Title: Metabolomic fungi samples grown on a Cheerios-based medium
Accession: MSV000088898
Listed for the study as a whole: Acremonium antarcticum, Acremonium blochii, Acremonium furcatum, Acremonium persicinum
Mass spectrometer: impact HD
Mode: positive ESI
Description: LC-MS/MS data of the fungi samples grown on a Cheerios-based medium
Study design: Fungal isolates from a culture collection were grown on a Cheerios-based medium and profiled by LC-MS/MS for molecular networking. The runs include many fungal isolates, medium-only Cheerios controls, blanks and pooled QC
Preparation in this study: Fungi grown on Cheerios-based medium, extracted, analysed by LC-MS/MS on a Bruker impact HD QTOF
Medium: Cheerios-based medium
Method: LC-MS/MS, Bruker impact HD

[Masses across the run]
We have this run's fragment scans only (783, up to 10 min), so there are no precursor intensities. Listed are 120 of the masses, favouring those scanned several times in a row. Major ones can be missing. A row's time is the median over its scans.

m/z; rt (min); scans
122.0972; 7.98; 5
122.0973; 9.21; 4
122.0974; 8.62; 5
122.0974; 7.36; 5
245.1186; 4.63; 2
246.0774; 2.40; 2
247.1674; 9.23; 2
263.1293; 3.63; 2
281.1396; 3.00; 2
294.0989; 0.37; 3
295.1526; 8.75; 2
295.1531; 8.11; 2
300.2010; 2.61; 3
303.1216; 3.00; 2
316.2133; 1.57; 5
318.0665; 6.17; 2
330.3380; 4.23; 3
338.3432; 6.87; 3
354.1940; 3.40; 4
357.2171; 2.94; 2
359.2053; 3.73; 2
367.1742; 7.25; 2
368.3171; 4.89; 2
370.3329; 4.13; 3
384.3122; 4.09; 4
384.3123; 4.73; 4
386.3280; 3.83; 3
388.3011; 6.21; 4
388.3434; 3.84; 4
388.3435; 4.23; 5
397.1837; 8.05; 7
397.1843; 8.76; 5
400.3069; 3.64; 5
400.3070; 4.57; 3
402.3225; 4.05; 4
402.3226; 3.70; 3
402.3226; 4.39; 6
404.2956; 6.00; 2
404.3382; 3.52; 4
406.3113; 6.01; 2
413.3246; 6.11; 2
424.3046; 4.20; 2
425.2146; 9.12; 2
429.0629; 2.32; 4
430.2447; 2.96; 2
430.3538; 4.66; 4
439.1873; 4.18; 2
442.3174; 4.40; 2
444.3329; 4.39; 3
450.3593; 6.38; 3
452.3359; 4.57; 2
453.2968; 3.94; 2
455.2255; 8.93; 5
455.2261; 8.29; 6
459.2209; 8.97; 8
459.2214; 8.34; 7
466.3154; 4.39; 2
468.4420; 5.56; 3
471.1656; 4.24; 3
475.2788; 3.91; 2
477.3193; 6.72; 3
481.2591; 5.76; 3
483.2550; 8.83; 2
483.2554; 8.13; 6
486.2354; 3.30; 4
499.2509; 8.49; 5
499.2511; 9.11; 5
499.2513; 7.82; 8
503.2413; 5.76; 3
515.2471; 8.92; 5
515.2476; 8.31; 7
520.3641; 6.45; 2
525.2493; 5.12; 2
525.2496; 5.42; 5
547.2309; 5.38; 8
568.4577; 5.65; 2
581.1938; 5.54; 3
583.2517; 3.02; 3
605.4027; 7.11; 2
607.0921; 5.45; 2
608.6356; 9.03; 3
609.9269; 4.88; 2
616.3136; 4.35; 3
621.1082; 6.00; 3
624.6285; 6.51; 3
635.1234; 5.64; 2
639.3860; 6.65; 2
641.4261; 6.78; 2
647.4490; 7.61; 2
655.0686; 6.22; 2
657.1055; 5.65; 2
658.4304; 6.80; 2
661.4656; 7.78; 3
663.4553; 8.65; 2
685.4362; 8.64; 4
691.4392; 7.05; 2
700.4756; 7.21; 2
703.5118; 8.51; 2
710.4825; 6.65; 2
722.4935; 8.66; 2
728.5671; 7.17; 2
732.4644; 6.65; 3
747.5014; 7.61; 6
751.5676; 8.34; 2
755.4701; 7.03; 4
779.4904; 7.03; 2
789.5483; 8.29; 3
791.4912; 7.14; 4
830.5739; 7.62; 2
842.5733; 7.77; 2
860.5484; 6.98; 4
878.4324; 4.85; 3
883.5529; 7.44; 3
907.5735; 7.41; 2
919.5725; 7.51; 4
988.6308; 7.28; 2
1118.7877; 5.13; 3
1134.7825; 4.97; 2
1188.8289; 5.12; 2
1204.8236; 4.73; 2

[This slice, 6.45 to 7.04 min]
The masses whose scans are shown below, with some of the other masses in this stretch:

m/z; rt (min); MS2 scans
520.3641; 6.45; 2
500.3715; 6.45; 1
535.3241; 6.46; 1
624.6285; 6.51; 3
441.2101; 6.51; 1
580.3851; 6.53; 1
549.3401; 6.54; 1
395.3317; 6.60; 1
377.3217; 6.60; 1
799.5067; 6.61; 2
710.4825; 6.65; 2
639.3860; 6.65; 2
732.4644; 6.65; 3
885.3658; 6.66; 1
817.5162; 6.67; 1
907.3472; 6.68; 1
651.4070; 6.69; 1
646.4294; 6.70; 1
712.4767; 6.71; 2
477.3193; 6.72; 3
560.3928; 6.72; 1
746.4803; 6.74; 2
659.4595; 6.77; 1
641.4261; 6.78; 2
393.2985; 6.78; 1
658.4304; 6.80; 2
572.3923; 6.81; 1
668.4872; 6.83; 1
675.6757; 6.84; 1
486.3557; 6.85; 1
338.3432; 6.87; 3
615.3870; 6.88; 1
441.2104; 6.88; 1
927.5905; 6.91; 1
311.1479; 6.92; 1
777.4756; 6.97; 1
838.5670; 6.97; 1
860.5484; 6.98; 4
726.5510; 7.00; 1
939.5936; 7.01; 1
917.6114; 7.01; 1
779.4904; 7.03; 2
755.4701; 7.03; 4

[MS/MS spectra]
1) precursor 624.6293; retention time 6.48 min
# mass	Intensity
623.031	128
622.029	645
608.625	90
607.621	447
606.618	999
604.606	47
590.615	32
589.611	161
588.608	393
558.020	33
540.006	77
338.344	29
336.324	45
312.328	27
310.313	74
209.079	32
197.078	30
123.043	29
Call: Mass differences fit H2O to 606.618, 2 H2O to 588.608.

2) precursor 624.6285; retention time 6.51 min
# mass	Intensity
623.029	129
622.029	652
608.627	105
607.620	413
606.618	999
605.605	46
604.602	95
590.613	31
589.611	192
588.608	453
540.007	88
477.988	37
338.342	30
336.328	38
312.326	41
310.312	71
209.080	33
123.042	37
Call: Mass differences fit H2O to 606.618, 2 H2O to 588.608.

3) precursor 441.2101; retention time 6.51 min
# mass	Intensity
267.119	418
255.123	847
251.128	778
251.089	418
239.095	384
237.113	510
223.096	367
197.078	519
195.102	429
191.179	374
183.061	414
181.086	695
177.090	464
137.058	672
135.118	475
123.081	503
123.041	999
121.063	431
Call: Ion C20H34NaO9+, likely [M+Na]+ of C20H34O9; structure open. This scan alone may not settle the call. Estimated probability 0.76.

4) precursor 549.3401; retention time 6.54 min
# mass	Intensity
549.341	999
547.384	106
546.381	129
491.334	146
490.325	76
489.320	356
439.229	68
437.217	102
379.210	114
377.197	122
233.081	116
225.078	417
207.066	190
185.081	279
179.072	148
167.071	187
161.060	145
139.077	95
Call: Mass differences fit C2H4O2 to 489.320.

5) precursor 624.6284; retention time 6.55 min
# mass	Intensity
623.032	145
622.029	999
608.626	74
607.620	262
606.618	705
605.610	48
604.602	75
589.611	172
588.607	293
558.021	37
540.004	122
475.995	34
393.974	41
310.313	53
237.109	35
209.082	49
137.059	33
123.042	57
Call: Mass differences fit H2O to 606.618, 2 H2O to 588.607.

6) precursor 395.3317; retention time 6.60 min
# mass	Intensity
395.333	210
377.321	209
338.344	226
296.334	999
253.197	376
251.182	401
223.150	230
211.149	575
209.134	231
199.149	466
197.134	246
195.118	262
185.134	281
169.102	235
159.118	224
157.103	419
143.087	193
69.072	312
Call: Mass differences fit H2O to 377.321. Composition C28H43O+; not identified further. Estimated probability 1.00. Likely class: Steroids and steroid derivatives.
Candidates, with the chance of each: 0.16 Cerevisterol, CC(C)C(C)C=CC(C)C1CCC2C3=CC(O)C4(O)CC(O)CCC4(C)C3CCC21C as [M+H-2H2O]+ | 0.14 ergosta-5,7,22,24(28)-tetraen-3beta-ol, C=C(C=CC(C)C1CCC2C3=CC=C4CC(O)CCC4(C)C3CCC21C)C(C)C as [M+H]+ | 0.06 2beta,3beta,12alpha-trihydroxyergosta-7,22-diene, CC(C)C(C)C=CC(C)C1CCC2C3=CCC4CC(O)C(O)CC4(C)C3CC(O)C21C as [M+H-2H2O]+ | 0.64 something else

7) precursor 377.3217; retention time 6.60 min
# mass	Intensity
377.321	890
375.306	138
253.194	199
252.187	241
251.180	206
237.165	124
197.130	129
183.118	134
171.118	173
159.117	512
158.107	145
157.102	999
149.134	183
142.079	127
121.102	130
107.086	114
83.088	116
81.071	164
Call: Small ions: 171.118 C13H15+, 157.102 C12H13+, 149.134 C11H17+, 121.102 C9H13+, 81.071 C6H9+.

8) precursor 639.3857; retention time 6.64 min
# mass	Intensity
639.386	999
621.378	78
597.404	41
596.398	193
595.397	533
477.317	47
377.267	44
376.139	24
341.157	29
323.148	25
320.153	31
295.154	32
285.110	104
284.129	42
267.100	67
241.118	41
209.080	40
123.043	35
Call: Mass differences fit H2O to 621.378, CO2 to 595.397.

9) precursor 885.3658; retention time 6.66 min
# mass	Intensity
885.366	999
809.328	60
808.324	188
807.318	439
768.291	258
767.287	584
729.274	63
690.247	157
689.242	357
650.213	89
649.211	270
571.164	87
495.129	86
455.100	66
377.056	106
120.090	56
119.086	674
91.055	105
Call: Mass differences fit C6H6 to 807.318. Small ions: 119.086 C9H11+, 91.055 C7H7+. Often a marker: 91.055 (benzyl or tropylium); isomers are possible.

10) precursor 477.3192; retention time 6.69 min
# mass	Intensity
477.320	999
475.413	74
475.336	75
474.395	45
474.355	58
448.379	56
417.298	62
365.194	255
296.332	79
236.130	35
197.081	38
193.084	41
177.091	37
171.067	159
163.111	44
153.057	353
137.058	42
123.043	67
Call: Mass differences fit C2H4O2 to 417.298. Ion C26H46NaO6+, likely [M+Na]+ of C26H46O6; structure open. This scan alone may not settle the call. Estimated probability 0.83.

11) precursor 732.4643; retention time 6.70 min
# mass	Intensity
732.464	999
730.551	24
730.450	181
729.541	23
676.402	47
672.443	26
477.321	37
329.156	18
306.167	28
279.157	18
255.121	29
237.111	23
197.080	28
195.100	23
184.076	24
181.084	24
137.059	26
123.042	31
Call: Mass differences fit C4H8 to 676.402, C2H4O2 to 672.443.

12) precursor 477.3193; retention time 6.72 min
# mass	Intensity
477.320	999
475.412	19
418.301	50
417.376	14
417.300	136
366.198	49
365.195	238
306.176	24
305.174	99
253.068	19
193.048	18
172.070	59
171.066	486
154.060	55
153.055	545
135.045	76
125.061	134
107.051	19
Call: Ion C26H46NaO6+, likely [M+Na]+ of C26H46O6; structure open. Estimated probability 0.90.
Candidates for C26H46O6 [M+Na]+, with the chance of each: 0.06 CCCCC(CC)COC(=O)C1CCC(OC(C)=O)CC1C(=O)OCC(CC)CCCC (in silico) | 0.04 CCCCC(CC)COC(=O)C1CC(OC(C)=O)CC(C(=O)OCC(CC)CCCC)C1 (in silico) | 0.90 something else

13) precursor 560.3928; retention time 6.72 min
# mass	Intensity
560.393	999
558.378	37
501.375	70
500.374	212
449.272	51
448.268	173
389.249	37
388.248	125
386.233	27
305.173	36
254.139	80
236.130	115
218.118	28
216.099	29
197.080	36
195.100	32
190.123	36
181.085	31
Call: Mass differences fit C2H4O2 to 500.374. Tentative composition C31H55NNaO6+. This scan alone may not settle the call. Estimated probability 0.72.

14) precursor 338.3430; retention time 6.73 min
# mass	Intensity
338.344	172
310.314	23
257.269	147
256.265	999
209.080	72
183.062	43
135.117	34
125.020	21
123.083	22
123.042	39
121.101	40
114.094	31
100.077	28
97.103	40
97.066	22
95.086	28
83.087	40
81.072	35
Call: Ion C22H44NO+, likely [M+H]+ of C22H43NO; structure open. This scan alone may not settle the call. Estimated probability 0.78.

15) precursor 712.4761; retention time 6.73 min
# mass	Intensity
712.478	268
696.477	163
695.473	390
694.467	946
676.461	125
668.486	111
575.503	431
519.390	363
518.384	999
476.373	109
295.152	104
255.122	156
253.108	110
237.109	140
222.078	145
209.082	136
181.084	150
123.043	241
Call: Mass differences fit H2O to 694.467, CO2 to 668.486.

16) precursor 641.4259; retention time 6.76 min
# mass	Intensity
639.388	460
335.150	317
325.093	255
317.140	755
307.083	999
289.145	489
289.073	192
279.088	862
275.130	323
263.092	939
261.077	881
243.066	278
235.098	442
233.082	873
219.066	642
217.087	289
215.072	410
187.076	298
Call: Tentative composition C35H61O10+. This ion alone may not settle the call. Estimated probability 0.57.

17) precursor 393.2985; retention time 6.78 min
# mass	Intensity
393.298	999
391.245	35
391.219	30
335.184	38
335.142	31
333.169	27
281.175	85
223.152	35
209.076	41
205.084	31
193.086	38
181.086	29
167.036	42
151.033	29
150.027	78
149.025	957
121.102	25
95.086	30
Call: Ion C22H42NaO4+, likely [M+Na]+ of C22H42O4; structure open.

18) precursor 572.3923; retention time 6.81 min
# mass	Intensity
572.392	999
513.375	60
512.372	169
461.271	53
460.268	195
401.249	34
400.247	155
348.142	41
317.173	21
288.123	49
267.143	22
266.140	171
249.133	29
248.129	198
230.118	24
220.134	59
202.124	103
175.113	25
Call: Mass differences fit C2H4O2 to 512.372. Ranked ion formulas (unconfirmed): C29H54N3O8+ 0.22.

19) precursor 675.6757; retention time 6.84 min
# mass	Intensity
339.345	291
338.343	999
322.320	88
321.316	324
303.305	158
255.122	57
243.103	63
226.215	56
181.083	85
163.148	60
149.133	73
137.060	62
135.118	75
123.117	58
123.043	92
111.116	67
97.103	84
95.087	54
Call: The ion at 338.343 would be the monomer if this is a proton-bound dimer. Small ions: 135.118 C10H15+, 97.103 C7H13+, 95.087 C7H11+.

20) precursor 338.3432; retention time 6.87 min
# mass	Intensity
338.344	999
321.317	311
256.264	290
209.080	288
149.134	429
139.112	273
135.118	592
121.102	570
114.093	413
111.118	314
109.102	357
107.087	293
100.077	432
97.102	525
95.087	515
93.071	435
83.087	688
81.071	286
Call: Composition C22H44NO+; not identified further. Estimated probability 1.00.

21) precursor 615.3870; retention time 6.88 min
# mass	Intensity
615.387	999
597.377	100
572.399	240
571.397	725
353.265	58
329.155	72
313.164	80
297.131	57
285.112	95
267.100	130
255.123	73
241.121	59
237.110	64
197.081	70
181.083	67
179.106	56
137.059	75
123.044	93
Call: Mass differences fit H2O to 597.377, CO2 to 571.397.

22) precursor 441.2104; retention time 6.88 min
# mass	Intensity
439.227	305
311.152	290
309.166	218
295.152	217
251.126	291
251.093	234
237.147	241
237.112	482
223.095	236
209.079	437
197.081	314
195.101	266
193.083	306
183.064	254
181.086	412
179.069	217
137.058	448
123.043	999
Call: Mass differences fit C6H10O4 to 295.152. Ion C20H34NaO9+, likely [M+Na]+ of C20H34O9; structure open. This scan alone may not settle the call. Estimated probability 0.80.

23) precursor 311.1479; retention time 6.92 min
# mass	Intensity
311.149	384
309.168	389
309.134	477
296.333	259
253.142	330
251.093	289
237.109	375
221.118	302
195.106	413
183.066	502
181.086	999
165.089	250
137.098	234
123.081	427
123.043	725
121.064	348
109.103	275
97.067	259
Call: Mass differences fit C6H10O4 to 165.089. Tentative composition C14H24NaO6+. Estimated probability 0.61.

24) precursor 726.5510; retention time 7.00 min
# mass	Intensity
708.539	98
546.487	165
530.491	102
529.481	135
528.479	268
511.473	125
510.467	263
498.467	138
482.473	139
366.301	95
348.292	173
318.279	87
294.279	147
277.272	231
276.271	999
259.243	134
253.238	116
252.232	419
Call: Mass differences fit C6H12O6 to 546.487. Probably HexCer 35:3;O3, C41H75NO9, as [M+H]+. Estimated probability 0.88.

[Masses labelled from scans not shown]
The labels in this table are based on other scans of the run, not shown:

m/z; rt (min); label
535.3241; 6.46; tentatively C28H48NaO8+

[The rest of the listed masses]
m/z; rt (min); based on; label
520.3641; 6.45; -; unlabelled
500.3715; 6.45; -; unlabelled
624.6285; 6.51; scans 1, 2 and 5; unlabelled
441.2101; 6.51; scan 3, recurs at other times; probably C20H34O9 [M+Na]+ (perhaps background, or a peak's tail)
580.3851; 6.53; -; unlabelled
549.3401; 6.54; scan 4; unlabelled
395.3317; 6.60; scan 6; C28H43O+
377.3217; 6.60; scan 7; unlabelled
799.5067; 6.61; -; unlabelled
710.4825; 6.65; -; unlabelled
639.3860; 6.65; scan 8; unlabelled
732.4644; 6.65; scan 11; unlabelled
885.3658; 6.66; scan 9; unlabelled
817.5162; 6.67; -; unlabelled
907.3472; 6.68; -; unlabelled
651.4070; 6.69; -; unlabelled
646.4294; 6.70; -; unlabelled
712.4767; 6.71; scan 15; unlabelled
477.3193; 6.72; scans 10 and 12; probably C26H46O6 [M+Na]+
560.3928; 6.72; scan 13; tentatively C31H55NNaO6+
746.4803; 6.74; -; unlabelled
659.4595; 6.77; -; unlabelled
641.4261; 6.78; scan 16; tentatively C35H61O10+
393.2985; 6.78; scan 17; probably C22H42O4 [M+Na]+
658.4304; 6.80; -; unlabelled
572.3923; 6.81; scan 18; unlabelled
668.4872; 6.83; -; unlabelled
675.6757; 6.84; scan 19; unlabelled
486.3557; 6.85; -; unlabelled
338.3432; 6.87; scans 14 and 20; probably C22H43NO [M+H]+
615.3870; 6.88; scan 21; unlabelled
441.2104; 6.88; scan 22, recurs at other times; probably C20H34O9 [M+Na]+ (perhaps background, or a peak's tail)
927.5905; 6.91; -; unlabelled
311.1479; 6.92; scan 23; tentatively C14H24NaO6+
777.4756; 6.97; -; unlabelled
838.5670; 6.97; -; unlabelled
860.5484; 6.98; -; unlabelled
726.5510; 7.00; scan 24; likely HexCer 35:3;O3, C41H75NO9 [M+H]+
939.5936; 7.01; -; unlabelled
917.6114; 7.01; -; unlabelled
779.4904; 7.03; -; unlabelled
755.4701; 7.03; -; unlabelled